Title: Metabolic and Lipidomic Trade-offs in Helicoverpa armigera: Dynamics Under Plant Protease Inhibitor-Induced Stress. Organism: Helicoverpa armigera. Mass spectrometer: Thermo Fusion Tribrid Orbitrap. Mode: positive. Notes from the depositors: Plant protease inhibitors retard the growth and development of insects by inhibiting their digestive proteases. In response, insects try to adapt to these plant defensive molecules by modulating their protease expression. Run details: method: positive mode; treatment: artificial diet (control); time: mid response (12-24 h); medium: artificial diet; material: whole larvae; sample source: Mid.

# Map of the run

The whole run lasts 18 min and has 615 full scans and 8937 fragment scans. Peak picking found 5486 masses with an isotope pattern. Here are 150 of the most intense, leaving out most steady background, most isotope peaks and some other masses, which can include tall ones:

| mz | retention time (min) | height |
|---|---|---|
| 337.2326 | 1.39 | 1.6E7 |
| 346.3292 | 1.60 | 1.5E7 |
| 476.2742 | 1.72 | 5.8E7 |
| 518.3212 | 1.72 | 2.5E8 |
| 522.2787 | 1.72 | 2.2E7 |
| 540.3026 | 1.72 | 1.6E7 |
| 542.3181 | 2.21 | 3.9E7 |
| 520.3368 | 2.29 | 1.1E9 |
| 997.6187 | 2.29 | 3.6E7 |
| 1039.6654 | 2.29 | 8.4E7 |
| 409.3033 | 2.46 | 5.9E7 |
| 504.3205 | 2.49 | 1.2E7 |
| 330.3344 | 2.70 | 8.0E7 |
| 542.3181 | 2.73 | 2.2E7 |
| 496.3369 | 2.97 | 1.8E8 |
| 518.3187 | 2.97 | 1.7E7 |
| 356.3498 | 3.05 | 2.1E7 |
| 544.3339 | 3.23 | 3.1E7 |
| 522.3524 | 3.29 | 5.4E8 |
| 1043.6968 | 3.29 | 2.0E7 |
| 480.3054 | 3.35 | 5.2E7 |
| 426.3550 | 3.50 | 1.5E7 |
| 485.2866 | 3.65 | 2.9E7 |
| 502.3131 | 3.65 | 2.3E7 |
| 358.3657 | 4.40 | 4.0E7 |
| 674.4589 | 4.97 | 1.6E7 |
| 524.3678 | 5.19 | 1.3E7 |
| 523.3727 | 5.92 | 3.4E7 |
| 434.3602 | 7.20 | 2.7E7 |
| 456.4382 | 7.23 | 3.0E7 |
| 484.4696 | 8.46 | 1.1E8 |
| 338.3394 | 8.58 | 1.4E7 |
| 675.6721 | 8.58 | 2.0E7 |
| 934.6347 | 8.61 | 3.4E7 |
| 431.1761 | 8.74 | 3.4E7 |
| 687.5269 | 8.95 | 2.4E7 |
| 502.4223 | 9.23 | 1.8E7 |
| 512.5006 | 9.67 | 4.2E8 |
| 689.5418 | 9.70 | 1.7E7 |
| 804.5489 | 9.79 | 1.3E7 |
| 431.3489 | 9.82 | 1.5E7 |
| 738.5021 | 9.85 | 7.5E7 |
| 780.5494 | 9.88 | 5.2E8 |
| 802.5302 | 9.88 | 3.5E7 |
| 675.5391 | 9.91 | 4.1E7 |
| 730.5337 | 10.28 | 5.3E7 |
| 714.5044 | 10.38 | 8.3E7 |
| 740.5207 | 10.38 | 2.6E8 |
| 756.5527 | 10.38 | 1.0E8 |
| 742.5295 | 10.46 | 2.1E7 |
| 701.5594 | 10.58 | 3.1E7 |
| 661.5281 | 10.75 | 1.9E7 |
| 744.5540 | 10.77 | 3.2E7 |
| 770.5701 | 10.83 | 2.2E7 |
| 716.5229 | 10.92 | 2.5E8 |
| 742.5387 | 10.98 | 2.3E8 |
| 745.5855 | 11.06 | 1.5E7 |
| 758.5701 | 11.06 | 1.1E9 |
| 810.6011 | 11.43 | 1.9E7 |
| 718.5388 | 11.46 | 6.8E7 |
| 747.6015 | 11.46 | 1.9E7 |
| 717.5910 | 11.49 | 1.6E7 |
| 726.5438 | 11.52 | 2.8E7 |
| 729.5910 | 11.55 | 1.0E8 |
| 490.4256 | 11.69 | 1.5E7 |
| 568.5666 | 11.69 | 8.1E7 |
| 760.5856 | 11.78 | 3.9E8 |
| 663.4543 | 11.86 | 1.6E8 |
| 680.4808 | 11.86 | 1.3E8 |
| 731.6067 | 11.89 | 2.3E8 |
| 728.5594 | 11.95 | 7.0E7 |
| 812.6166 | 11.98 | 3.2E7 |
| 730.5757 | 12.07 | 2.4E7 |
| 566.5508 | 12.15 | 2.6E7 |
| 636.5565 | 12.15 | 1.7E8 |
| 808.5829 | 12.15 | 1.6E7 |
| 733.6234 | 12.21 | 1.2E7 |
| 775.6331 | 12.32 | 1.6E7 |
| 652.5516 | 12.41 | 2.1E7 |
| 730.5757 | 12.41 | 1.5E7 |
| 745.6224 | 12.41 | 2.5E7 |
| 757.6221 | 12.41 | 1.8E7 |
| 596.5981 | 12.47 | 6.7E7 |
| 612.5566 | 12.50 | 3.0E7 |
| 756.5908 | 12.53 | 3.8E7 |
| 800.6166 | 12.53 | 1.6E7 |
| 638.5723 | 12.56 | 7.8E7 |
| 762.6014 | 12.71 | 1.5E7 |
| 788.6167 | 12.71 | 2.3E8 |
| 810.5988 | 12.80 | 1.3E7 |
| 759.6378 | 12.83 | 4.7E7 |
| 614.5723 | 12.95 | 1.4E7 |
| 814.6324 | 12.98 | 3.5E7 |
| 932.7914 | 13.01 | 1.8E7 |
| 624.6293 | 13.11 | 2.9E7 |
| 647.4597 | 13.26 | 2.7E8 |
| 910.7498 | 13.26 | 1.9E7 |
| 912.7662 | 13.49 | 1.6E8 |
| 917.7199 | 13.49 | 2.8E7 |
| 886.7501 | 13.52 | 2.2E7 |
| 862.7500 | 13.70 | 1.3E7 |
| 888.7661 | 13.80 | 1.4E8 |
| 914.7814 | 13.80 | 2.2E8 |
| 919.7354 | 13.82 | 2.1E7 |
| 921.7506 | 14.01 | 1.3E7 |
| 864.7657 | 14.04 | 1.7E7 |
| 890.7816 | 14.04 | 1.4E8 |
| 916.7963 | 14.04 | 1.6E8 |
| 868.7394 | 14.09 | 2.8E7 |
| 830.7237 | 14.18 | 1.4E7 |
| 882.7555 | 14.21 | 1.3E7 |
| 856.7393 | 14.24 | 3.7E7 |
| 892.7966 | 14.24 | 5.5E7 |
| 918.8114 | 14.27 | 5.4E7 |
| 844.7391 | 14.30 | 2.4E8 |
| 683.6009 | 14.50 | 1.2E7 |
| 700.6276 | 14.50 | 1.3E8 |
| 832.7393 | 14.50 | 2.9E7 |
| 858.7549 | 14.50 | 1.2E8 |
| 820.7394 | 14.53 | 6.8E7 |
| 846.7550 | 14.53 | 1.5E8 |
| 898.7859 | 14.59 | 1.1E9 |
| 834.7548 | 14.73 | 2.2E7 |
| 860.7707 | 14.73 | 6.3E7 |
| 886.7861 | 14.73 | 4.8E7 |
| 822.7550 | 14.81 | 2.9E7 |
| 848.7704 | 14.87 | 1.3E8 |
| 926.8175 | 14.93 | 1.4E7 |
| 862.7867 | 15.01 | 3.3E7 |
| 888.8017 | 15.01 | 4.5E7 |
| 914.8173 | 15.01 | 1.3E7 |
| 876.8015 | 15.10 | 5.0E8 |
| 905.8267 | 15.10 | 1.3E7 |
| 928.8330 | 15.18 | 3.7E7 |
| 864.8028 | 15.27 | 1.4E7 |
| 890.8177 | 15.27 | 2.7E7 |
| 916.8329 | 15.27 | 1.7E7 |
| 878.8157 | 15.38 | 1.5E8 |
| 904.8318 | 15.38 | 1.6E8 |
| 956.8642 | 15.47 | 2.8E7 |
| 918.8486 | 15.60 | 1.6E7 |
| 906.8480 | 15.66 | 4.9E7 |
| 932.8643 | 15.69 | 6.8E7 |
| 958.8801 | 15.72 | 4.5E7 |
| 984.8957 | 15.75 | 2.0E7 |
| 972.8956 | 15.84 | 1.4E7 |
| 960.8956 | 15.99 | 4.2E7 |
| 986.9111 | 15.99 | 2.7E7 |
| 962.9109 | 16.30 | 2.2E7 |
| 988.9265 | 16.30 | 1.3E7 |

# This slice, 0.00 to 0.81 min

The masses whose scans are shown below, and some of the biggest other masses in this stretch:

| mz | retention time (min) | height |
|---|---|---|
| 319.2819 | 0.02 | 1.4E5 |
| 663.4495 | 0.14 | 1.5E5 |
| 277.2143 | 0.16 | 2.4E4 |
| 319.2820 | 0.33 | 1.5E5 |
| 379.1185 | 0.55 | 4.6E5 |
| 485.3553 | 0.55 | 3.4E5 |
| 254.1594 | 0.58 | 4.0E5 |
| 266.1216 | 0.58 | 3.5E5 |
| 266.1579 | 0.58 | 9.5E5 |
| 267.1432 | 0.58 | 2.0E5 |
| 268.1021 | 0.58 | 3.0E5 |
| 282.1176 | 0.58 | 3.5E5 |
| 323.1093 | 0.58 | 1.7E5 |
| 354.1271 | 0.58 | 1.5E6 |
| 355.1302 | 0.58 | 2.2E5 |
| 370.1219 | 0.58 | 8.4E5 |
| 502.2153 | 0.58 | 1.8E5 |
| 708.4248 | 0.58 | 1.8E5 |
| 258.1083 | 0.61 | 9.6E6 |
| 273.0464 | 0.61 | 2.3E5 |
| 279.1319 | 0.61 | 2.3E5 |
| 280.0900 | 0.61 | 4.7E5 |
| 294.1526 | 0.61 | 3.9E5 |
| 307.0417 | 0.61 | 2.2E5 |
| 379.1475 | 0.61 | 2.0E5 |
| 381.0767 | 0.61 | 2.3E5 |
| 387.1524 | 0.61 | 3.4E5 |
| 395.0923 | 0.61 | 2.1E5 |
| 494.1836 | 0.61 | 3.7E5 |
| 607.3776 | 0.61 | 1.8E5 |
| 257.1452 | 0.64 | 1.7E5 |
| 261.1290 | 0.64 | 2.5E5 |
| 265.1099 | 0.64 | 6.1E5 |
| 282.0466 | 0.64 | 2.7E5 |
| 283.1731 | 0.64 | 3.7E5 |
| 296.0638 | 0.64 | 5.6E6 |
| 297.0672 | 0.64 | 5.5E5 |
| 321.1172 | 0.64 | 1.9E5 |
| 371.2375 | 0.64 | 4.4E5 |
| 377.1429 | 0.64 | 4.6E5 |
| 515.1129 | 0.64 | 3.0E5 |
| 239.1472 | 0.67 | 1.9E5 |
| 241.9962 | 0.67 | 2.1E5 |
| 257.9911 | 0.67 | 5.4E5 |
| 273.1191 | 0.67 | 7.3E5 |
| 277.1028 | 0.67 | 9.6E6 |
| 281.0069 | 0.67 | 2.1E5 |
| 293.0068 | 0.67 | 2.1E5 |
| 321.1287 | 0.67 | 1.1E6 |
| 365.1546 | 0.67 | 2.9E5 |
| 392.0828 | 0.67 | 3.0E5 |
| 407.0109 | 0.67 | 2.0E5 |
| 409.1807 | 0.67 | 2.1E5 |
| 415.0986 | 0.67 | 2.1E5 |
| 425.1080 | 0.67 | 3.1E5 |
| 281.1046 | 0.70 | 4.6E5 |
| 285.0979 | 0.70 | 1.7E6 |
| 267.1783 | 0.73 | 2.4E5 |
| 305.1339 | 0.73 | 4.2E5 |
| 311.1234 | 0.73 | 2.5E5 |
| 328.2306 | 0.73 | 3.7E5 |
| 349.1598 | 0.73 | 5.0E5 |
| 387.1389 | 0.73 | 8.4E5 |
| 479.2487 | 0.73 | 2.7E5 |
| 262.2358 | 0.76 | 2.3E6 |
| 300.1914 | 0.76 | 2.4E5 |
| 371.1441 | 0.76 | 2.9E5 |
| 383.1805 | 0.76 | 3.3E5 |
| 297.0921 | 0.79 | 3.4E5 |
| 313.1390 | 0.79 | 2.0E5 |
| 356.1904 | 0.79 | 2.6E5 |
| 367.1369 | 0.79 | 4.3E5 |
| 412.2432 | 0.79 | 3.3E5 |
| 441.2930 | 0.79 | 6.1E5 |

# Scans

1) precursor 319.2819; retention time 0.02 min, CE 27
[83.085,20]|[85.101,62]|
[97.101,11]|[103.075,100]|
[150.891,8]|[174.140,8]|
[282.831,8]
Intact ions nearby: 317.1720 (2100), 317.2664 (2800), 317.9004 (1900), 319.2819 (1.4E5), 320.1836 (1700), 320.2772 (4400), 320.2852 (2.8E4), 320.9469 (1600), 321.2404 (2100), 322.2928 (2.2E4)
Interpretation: Ion C18H39O4+, likely [M+H]+ of C18H38O4; structure open. Confidence 0.95.
Assigned peaks:
m/z 83.085 C6H11+
m/z 85.101 C6H13+
m/z 97.101 C7H13+
m/z 103.075 C5H11O2+
Possible structures for C18H38O4 [M+H]+ (probability):
1-[2-[2-(2-methoxyethoxy)ethoxy]ethoxy]undecane, CCCCCCCCCCCOCCOCCOCCOC: 11%
not listed: 89%

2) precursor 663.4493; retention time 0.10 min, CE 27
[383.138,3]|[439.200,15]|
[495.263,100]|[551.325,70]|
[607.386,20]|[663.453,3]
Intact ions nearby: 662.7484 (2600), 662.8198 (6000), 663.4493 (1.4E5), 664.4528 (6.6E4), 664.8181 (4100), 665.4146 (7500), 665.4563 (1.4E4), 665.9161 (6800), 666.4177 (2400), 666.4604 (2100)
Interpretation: Putatively Tris(2,4-di-tert-butylphenyl)phosphate (C42H63O4P, [M+H]+): c1cc(C(C)(C)C)cc(C(C)(C)C)c1OP(=O)(Oc1ccc(C(C)(C)C)cc1C(C)(C)C)Oc1ccc(C(C)(C)C)cc1C(C)(C)C. Class: Organic phosphoric acids and derivatives.
Assigned peaks:
m/z 383.138 C22H24O4P+
m/z 439.200 C26H32O4P+
m/z 495.263 C30H40O4P+
m/z 551.325 C34H48O4P+
m/z 607.386 C38H56O4P+ loss of C4H8
m/z 663.453 precursor

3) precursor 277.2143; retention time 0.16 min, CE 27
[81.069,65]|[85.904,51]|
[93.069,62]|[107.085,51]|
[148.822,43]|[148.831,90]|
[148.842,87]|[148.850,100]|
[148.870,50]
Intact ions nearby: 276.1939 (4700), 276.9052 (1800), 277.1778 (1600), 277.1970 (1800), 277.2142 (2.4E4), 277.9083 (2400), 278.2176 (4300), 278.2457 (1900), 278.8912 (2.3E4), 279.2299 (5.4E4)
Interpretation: Best ion formula, uncertain: C18H29O2+. The call may need more than this one scan. Some main peaks are unassigned, so the spectrum may be mixed.

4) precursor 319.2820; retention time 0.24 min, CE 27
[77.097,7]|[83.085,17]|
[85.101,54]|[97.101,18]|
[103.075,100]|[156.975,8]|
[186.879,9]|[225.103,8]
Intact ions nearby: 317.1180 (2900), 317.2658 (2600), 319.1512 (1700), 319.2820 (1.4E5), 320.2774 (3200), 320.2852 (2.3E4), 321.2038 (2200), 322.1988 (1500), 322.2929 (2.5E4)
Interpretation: Ion C18H39O4+, likely [M+H]+ of C18H38O4; structure open. Confidence 0.94. Class: Organooxygen compounds.
Assigned peaks:
m/z 83.085 C6H11+
m/z 85.101 C6H13+
m/z 97.101 C7H13+
m/z 103.075 C5H11O2+
Possible structures for C18H38O4 [M+H]+ (probability):
1-[2-[2-(2-methoxyethoxy)ethoxy]ethoxy]undecane, CCCCCCCCCCCOCCOCCOCCOC: 11%
not listed: 89%

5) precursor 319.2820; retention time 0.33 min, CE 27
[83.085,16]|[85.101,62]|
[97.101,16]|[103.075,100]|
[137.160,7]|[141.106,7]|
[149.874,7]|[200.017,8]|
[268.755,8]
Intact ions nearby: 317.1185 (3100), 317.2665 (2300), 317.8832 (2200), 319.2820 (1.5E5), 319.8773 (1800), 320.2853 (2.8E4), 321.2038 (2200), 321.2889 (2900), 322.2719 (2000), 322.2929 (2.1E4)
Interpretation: Ion C18H39O4+, likely [M+H]+ of C18H38O4; structure open. Confidence 0.94. Class: Organooxygen compounds.
Assigned peaks:
m/z 83.085 C6H11+
m/z 85.101 C6H13+
m/z 97.101 C7H13+
m/z 103.075 C5H11O2+
Possible structures for C18H38O4 [M+H]+ (probability):
1-[2-[2-(2-methoxyethoxy)ethoxy]ethoxy]undecane, CCCCCCCCCCCOCCOCCOCCOC: 11%
not listed: 89%

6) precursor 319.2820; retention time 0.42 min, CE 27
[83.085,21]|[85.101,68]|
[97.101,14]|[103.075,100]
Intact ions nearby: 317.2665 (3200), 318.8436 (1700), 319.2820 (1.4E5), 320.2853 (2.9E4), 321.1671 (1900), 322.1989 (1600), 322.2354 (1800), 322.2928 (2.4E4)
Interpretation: Ion C18H39O4+, likely [M+H]+ of C18H38O4; structure open. Confidence 0.95.
Assigned peaks:
m/z 83.085 C6H11+
m/z 85.101 C6H13+
m/z 97.101 C7H13+
m/z 103.075 C5H11O2+
Possible structures for C18H38O4 [M+H]+ (probability):
1-[2-[2-(2-methoxyethoxy)ethoxy]ethoxy]undecane, CCCCCCCCCCCOCCOCCOCCOC: 11%
not listed: 89%

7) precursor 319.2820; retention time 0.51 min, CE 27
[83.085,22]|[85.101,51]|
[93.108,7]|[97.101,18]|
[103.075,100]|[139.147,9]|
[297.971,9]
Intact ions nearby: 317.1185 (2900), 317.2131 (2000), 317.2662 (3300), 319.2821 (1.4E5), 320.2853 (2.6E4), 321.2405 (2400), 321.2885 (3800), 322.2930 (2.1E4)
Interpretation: Ion C18H39O4+, likely [M+H]+ of C18H38O4; structure open. Confidence 0.95. Class: Organooxygen compounds.
Assigned peaks:
m/z 83.085 C6H11+
m/z 85.101 C6H13+
m/z 97.101 C7H13+
m/z 103.075 C5H11O2+
m/z 139.147 C10H19+
Possible structures for C18H38O4 [M+H]+ (probability):
1-[2-[2-(2-methoxyethoxy)ethoxy]ethoxy]undecane, CCCCCCCCCCCOCCOCCOCCOC: 11%
not listed: 89%

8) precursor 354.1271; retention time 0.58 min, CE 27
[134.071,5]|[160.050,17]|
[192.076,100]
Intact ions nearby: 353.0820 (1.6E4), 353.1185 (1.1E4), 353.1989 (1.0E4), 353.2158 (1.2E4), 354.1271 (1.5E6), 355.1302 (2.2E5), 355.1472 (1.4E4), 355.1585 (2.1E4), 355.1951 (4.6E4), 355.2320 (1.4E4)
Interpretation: Formula candidates: C15H20N3O7+ 0.12. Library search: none.

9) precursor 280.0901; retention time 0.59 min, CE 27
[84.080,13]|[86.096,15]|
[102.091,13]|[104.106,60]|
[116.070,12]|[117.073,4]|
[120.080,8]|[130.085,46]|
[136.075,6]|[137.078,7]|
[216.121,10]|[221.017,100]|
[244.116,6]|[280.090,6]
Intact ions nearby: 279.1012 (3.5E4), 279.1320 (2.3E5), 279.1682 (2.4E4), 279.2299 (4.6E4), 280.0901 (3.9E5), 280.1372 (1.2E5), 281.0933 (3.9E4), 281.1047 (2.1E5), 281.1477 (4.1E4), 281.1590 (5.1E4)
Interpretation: Likely Glycero-3-phosphocholine, C[N+](C)(C)CCOP(=O)([O-])OCC(O)CO or a close isomer (C8H20NO6P, [M+Na]+). Confidence 0.73.
Assigned peaks:
m/z 84.080 C5H10N+
m/z 86.096 C5H12N+
m/z 102.091 C5H12NO+
m/z 104.106 C5H14NO+
m/z 116.070 C5H10NO2+
m/z 120.080 C8H10N+
m/z 130.085 C6H12NO2+
m/z 136.075 C8H10NO+
m/z 221.017 C5H11NaO6P+ loss of C3H9N
m/z 280.090 precursor
Possible structures for C8H20NO6P [M+Na]+ (probability):
Glycero-3-phosphocholine, C[N+](C)(C)CCOP(=O)([O-])OCC(O)CO: 37%
beta-glycerylphosphocholine, C[N+](C)(C)CCOP(=O)([O-])OC(CO)CO: 7%
not listed: 56%

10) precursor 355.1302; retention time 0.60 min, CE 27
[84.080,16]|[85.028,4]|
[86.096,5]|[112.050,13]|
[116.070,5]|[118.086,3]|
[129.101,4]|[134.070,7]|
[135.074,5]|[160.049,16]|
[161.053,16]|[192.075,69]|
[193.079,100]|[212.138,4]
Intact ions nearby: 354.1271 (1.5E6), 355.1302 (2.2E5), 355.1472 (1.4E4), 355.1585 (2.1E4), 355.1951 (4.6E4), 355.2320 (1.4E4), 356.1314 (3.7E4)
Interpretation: Small ions: 116.070 C5H10NO2+, 86.096 C5H12N+, 84.080 C5H10N+. No confident formula. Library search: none.

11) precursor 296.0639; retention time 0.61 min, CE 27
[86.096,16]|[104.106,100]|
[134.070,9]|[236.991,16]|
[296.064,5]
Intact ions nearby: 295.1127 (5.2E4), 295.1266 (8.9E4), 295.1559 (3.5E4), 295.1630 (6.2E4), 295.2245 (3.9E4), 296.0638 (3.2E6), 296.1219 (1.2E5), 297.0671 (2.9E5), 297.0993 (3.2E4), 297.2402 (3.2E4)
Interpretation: Elutes with scan 9, and the two masses fit one molecule, C8H20NO6P, as [M+Na]+ there and [M+K]+ here. [M+K]+ of C8H20NO6P, probably Glycero-3-phosphocholine, C[N+](C)(C)CCOP(=O)([O-])OCC(O)CO. Confidence 0.87. Class: Glycerophospholipids.
Assigned peaks:
m/z 86.096 C5H12N+
m/z 104.106 C5H14NO+ choline
m/z 236.991 C5H11KO6P+ (piece *CCOP(=O)([O-])OCC(O)CO)
m/z 296.064 precursor
Possible structures for C8H20NO6P [M+K]+ (probability):
Glycero-3-phosphocholine, C[N+](C)(C)CCOP(=O)([O-])OCC(O)CO: 87%
not listed: 13%

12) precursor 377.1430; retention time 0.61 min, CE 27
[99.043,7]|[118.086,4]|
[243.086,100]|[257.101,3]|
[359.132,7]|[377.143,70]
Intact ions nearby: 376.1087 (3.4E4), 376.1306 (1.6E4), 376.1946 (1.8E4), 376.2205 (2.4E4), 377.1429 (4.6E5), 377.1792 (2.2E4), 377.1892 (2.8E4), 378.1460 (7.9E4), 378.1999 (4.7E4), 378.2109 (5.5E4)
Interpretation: [M+H]+ of C17H20N4O6, probably Riboflavin, Cc1cc2nc3c(=O)[nH]c(=O)nc-3n(CC(O)C(O)C(O)CO)c2cc1C. Confidence 0.87. Class: Pteridines and derivatives.
Assigned peaks:
m/z 99.043 C5H7O2+
m/z 118.086 C5H12NO2+
m/z 359.132 C17H19N4O5+ loss of H2O
m/z 377.143 precursor
Possible structures for C17H20N4O6 [M+H]+ (probability):
Riboflavin, Cc1cc2nc3c(=O)[nH]c(=O)nc-3n(CC(O)C(O)C(O)CO)c2cc1C: 87%
not listed: 13%

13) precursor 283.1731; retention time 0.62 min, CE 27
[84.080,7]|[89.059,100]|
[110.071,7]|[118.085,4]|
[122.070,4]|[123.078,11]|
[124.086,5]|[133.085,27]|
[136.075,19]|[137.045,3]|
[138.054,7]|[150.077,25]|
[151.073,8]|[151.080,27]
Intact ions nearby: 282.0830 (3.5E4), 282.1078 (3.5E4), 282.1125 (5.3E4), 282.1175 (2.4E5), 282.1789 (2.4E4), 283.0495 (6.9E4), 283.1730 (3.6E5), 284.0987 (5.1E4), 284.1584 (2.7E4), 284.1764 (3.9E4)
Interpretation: Best ion formula, uncertain: C12H27O7+. Possibly formed in the source. Confidence 0.59.
Assigned peaks:
m/z 89.059 C4H9O2+
m/z 133.085 C6H13O3+
m/z 151.073 C9H11O2+

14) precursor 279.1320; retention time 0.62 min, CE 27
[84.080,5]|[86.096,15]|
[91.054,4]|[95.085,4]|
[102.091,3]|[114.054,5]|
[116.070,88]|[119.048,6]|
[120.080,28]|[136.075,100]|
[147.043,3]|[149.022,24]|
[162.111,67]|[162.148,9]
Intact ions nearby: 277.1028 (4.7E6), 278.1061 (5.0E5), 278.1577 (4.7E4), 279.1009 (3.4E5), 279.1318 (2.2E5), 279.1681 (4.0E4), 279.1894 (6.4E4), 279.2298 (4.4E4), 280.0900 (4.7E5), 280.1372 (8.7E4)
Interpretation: Formula C14H18N2O4, ion [M+H]+. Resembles tyrosyl-proline (NC(Cc1ccc(O)cc1)C(=O)N1CCCC1C(=O)O) but not peak for peak; possibly an isomer.
Assigned peaks:
m/z 84.080 C5H10N+
m/z 86.096 C5H12N+
m/z 91.054 C7H7+
m/z 114.054 C5H8NO2+
m/z 116.070 C5H10NO2+
m/z 119.048 C8H7O+
m/z 120.080 C8H10N+
m/z 136.075 C8H10NO+
m/z 147.043 C9H7O2+
m/z 149.022 C8H5O3+

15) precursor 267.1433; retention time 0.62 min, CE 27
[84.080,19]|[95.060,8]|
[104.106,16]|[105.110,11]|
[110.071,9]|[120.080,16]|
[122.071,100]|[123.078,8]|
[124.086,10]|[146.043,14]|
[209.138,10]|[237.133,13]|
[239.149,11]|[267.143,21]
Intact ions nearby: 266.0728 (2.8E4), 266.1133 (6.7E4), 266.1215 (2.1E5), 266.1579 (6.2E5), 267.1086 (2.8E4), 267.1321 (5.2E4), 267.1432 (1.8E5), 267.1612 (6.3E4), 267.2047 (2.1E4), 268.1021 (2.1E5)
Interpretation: Best ion formula, uncertain: C12H19N4O3+. Confidence 0.68. The spectrum may be mixed.
Assigned peaks:
m/z 84.080 C5H10N+
m/z 95.060 C5H7N2+
m/z 104.106 C5H14NO+
m/z 110.071 C5H8N3+
m/z 120.080 C8H10N+
m/z 122.071 C6H8N3+
m/z 124.086 C6H10N3+
m/z 209.138 C10H17N4O+ loss of C2H2O2
m/z 237.133 C11H17N4O2+ loss of CH2O
m/z 239.149 C11H19N4O2+ loss of CO
m/z 267.143 precursor

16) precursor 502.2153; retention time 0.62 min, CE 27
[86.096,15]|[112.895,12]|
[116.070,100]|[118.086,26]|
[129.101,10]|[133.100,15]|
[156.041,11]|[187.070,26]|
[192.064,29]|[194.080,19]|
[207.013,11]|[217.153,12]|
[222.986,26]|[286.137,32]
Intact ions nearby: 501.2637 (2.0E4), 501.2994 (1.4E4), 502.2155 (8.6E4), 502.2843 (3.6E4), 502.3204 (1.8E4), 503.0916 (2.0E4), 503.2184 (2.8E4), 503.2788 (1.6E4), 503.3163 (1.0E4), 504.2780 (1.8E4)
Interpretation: Small ions: 133.100 C10H13+, 118.086 C5H12NO2+, 116.070 C5H10NO2+, 86.096 C5H12N+. No confident formula. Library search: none.

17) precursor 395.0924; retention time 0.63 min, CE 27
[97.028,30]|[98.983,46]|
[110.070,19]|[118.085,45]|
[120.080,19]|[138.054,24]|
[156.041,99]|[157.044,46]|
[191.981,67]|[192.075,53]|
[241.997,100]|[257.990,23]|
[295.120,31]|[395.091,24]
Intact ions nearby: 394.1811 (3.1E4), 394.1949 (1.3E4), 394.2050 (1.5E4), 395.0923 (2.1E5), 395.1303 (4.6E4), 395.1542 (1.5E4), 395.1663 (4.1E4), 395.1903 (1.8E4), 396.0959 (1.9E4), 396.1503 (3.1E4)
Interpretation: Small ions: 120.080 C8H10N+, 118.085 C5H12NO2+. No confident formula. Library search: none.

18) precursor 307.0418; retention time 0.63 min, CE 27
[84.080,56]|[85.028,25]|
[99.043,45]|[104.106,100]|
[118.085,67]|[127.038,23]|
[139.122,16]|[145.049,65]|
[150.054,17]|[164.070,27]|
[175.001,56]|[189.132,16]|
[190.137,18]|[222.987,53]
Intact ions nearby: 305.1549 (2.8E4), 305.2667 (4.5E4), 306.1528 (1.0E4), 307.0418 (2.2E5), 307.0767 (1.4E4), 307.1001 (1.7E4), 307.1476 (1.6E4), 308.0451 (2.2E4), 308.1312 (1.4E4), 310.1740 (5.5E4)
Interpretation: Small ions: 104.106 C5H14NO+, 85.028 C4H5O2+, 84.080 C5H10N+. Formula candidates: C10H15N2O5S2+ 0.10. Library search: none.

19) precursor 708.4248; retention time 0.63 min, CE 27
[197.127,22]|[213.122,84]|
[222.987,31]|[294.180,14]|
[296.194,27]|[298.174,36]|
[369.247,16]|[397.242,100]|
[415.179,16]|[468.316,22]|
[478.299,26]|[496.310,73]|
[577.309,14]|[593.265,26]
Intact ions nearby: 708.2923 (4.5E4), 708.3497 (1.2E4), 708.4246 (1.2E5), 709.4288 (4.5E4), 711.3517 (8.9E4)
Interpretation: Likely CC(C)C(NC(=O)C(NC(=O)C1CCCN1C(=O)C(N)C(C)O)C(C)C)C(=O)NC(C(=O)N1CCCC1C(=O)N1CCCC1C(=O)O)C(C)C or a close isomer (C34H57N7O9, [M+H]+). Confidence 0.75. Class: Polypeptides. A better scan would help confirm this.
Assigned peaks:
m/z 197.127 C10H17N2O2+
m/z 213.122 C10H17N2O3+
m/z 294.180 C15H24N3O3+
m/z 296.194 C15H26N3O3+
m/z 415.179 C17H27N4O8+

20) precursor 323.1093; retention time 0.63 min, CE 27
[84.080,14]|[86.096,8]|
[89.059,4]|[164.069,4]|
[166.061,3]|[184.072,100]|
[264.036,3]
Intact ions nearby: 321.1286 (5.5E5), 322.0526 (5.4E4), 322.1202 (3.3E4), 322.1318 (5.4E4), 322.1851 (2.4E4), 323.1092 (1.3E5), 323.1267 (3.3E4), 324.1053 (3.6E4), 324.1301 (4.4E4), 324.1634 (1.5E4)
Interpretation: Small ions: 86.096 C5H12N+, 84.080 C5H10N+. No confident formula. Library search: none.

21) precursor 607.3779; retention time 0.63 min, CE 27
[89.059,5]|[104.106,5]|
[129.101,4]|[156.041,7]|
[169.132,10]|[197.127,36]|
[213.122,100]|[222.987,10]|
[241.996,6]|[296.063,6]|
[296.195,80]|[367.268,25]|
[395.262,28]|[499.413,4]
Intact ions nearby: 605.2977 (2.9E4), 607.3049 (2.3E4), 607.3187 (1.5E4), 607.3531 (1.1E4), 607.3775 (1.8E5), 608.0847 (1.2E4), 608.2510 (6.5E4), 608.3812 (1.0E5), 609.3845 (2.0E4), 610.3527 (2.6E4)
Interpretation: Tentatively CC(C)C(NC(=O)C1CCCN1)C(=O)NC(C(=O)NC(C(=O)N1CCCC1C(=O)N1CCCC1C(=O)O)C(C)C)C(C)C or a related isomer (C30H50N6O7, [M+H]+). Confidence 0.63. Class: Polypeptides.
Assigned peaks:
m/z 104.106 C5H14NO+
m/z 169.132 C9H17N2O+
m/z 197.127 C10H17N2O2+
m/z 213.122 C10H17N2O3+
m/z 296.195 C15H26N3O3+

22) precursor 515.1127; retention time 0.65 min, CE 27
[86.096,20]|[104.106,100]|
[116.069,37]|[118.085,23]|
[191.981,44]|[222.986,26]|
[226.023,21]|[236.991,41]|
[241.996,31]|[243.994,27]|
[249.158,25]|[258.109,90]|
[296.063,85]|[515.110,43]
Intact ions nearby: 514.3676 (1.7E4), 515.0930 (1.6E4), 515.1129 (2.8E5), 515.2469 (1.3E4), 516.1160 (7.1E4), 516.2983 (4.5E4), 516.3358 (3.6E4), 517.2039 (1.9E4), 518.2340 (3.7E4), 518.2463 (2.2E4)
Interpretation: Small ions: 118.085 C5H12NO2+, 116.069 C5H10NO2+, 104.106 C5H14NO+, 86.096 C5H12N+. No confident formula. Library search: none.

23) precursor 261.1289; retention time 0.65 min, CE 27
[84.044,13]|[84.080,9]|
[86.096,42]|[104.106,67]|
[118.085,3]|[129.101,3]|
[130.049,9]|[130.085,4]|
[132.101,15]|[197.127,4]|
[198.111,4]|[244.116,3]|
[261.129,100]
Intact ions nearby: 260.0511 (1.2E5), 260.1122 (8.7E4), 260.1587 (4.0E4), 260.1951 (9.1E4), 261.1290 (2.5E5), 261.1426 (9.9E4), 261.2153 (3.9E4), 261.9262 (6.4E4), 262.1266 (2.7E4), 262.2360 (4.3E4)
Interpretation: No confident formula. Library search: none.

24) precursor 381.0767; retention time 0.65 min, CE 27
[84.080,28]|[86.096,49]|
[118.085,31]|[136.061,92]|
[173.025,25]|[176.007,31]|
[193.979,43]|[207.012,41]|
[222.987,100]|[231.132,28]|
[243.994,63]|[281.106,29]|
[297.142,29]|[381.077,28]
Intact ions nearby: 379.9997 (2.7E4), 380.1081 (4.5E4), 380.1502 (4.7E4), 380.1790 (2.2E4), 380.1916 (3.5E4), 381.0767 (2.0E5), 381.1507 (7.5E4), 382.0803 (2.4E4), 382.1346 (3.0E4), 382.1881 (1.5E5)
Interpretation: Small ions: 118.085 C5H12NO2+, 86.096 C5H12N+, 84.080 C5H10N+. No confident formula. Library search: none.

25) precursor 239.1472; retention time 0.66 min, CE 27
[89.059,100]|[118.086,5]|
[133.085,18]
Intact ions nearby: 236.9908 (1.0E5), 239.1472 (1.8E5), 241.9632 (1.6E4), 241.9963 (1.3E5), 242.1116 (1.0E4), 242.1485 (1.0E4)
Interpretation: [M+H]+ of C10H22O6, probably pentaethylene glycol, OCCOCCOCCOCCOCCO. Confidence 0.89. Class: Organooxygen compounds.
Assigned peaks:
m/z 89.059 C4H9O2+ (piece *CCOCCO)
m/z 133.085 C6H13O3+ (piece *CCOCCOCCO)
Possible structures for C10H22O6 [M+H]+ (probability):
pentaethylene glycol, OCCOCCOCCOCCOCCO: 89%
not listed: 11%

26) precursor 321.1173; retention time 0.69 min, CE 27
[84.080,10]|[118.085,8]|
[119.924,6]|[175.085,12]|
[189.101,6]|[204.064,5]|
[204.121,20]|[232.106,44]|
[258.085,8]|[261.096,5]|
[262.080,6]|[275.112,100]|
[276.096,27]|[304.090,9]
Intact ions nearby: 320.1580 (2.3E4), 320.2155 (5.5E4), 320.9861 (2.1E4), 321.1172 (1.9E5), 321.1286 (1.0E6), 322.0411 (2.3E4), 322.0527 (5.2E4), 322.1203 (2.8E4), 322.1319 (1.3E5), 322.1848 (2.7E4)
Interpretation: Mass differences fit CH2O2 to 275.112. Small ions: 118.085 C5H12NO2+, 84.080 C5H10N+. Formula candidates: C14H17N4O5+ 0.25. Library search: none. The spectrum may be mixed.

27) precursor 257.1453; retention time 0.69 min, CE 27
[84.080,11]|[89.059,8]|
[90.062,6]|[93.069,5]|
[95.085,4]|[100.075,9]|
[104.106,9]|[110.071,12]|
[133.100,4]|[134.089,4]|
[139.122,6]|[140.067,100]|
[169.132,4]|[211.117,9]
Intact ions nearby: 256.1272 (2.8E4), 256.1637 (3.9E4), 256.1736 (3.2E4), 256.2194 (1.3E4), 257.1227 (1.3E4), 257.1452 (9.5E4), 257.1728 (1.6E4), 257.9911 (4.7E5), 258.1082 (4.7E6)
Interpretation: Small ions: 104.106 C5H14NO+, 89.059 C4H9O2+, 84.080 C5H10N+. No confident formula. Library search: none.

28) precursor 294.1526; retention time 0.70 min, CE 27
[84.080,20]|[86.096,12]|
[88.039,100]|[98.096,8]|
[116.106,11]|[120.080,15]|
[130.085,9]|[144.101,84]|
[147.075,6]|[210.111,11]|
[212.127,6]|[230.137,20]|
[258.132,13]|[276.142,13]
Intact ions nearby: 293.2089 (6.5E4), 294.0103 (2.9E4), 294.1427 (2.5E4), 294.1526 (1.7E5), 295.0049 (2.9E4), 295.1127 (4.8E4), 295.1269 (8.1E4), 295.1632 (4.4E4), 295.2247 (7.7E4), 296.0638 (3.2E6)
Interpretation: Ion C12H24NO7+, likely [M+H]+ of C12H23NO7; structure open. Confidence 0.98. Class: Carboxylic acids and derivatives.
Assigned peaks:
m/z 84.080 C5H10N+
m/z 86.096 C5H12N+
m/z 88.039 C3H6NO2+
m/z 98.096 C6H12N+
m/z 116.106 C6H14NO+
m/z 120.080 C8H10N+
m/z 130.085 C6H12NO2+
m/z 144.101 C7H14NO2+
m/z 210.111 C11H16NO3+
m/z 212.127 C11H18NO3+
m/z 230.137 C11H20NO4+ loss of CH2O2 + H2O
m/z 258.132 C12H20NO5+ loss of 2 H2O
m/z 276.142 C12H22NO6+ loss of H2O

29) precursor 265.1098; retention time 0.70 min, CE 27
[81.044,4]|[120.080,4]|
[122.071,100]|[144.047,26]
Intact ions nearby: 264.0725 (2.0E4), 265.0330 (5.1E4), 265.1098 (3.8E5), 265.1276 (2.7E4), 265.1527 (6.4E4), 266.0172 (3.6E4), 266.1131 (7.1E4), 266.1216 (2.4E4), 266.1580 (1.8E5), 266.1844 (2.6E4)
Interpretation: The ion is C12H17N4OS+. Confidence 1.00. Class: Diazines.
Assigned peaks:
m/z 122.071 C6H8N3+
m/z 144.047 C6H10NOS+

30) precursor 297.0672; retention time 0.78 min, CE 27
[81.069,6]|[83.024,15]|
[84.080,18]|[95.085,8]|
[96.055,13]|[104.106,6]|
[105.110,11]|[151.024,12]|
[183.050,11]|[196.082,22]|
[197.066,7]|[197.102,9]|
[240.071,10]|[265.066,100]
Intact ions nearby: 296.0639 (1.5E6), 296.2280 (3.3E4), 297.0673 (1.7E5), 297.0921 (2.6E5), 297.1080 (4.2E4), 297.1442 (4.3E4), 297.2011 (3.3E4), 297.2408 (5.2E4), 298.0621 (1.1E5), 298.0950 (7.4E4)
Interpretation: Best ion formula, uncertain: C8H20KNO6P+. The selected precursor is its M+1 isotope peak. The spectrum may be mixed.

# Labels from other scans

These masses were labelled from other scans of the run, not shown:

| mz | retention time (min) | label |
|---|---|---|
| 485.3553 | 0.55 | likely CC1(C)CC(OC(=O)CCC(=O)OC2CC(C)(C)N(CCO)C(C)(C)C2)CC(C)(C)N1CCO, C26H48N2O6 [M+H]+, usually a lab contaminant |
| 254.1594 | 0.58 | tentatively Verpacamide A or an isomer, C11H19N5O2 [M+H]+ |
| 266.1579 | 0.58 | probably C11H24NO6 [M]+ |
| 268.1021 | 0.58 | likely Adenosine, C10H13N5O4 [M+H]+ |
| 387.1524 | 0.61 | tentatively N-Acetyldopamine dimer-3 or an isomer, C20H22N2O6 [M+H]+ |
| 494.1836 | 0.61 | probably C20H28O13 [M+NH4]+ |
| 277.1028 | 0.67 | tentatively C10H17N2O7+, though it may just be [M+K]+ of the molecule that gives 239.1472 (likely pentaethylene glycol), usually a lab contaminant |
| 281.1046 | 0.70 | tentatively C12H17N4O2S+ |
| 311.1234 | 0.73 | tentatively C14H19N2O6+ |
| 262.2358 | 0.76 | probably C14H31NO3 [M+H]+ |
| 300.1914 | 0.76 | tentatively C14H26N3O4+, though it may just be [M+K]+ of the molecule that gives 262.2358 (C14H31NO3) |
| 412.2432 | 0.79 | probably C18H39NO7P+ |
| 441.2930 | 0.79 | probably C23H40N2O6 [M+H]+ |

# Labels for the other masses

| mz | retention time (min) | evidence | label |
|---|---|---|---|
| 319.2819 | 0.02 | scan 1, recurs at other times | probably C18H38O4 [M+H]+ (perhaps background, or a peak's tail) |
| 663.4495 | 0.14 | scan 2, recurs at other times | putatively Tris(2,4-di-tert-butylphenyl)phosphate, C42H63O4P [M+H]+, usually a lab contaminant (perhaps background, or a peak's tail) |
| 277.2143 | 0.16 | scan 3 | tentatively C18H29O2+ (the spectrum may be mixed) |
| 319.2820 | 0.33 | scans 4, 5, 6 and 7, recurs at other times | probably C18H38O4 [M+H]+ (perhaps background, or a peak's tail) |
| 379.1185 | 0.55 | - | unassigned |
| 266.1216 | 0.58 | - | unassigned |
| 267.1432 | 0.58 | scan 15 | tentatively C12H19N4O3+ (the spectrum may be mixed) |
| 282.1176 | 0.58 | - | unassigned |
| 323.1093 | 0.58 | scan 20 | unassigned |
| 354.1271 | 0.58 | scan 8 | unassigned |
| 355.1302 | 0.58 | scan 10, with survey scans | probably an isotope peak of 354.1271 |
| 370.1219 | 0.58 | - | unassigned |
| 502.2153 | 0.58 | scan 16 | unassigned |
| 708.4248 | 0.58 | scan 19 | likely CC(C)C(NC(=O)C(NC(=O)C1CCCN1C(=O)C(N)C(C)O)C(C)C)C(=O)NC(C(=O)N1CCCC1C(=O)N1CCCC1C(=O)O)C(C)C or an isomer, C34H57N7O9 [M+H]+ |
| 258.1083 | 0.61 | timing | probably [M+H]+ of the molecule that gives 296.0638 (likely Glycero-3-phosphocholine) |
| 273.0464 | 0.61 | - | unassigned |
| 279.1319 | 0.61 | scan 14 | tentatively tyrosyl-proline or an isomer, C14H18N2O4 [M+H]+ |
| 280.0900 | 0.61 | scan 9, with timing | probably [M+Na]+ of the molecule that gives 296.0638 (likely Glycero-3-phosphocholine) |
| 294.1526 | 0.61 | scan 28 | probably C12H23NO7 [M+H]+ |
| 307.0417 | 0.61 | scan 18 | unassigned |
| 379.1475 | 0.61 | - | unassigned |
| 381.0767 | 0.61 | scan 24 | unassigned |
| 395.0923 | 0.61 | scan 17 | unassigned |
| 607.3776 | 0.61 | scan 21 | tentatively CC(C)C(NC(=O)C1CCCN1)C(=O)NC(C(=O)NC(C(=O)N1CCCC1C(=O)N1CCCC1C(=O)O)C(C)C)C(C)C or an isomer, C30H50N6O7 [M+H]+ |
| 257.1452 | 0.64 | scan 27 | unassigned |
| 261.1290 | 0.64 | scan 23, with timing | probably [M+Na]+ of the molecule that gives 239.1472 (likely pentaethylene glycol), usually a lab contaminant |
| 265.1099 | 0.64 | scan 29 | C12H17N4OS+ |
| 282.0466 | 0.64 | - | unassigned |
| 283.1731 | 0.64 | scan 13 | tentatively C12H27O7+ |
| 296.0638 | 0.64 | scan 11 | likely Glycero-3-phosphocholine, C8H20NO6P [M+K]+ |
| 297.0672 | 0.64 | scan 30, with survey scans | probably an isotope peak of 296.0638 |
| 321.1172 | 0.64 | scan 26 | unassigned |
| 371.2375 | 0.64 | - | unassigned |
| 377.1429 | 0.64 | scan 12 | likely Riboflavin, C17H20N4O6 [M+H]+ |
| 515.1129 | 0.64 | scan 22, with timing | probably [M+K]+ of the molecule that gives 494.1836 (C20H28O13) |
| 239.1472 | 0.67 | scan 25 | likely pentaethylene glycol, C10H22O6 [M+H]+, usually a lab contaminant |
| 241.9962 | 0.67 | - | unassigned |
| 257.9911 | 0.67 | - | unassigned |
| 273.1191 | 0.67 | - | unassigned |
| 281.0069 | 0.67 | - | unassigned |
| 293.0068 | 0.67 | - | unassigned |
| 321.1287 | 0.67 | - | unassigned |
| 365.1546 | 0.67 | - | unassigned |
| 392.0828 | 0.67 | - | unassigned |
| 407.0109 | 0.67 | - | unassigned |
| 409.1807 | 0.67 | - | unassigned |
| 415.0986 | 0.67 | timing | probably [M+K]+ of the molecule that gives 377.1429 (likely Riboflavin) |
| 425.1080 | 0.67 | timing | probably [M+K]+ of the molecule that gives 387.1524 (tentatively N-Acetyldopamine dimer-3 or an isomer) |
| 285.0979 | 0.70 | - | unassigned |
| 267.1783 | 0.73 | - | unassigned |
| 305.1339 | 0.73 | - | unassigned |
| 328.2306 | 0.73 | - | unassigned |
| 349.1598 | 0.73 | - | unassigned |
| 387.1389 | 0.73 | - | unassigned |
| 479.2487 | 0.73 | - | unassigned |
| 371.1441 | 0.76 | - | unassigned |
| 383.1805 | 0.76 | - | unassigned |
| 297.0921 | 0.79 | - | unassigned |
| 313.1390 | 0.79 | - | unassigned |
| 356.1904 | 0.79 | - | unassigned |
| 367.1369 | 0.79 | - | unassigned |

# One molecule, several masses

- At 0.61 min, 2 masses probably come from one molecule, tentatively N-Acetyldopamine dimer-3 or an isomer (C20H22N2O6): 387.1524 [M+H]+ and 425.1080 [M+K]+.
- At 0.61 min, 2 masses probably come from one molecule, C20H28O13: 494.1836 [M+NH4]+ and 515.1129 [M+K]+.
- At 0.64 min, 3 masses probably come from one molecule, likely Glycero-3-phosphocholine (C8H20NO6P): 296.0638 [M+K]+, 258.1083 [M+H]+ and 280.0900 [M+Na]+.
- At 0.64 min, 2 masses probably come from one molecule, likely Riboflavin (C17H20N4O6): 377.1429 [M+H]+ and 415.0986 [M+K]+.
- At 0.67 min, 2 masses probably come from one molecule, likely pentaethylene glycol (C10H22O6), usually a lab contaminant: 239.1472 [M+H]+ and 261.1290 [M+Na]+.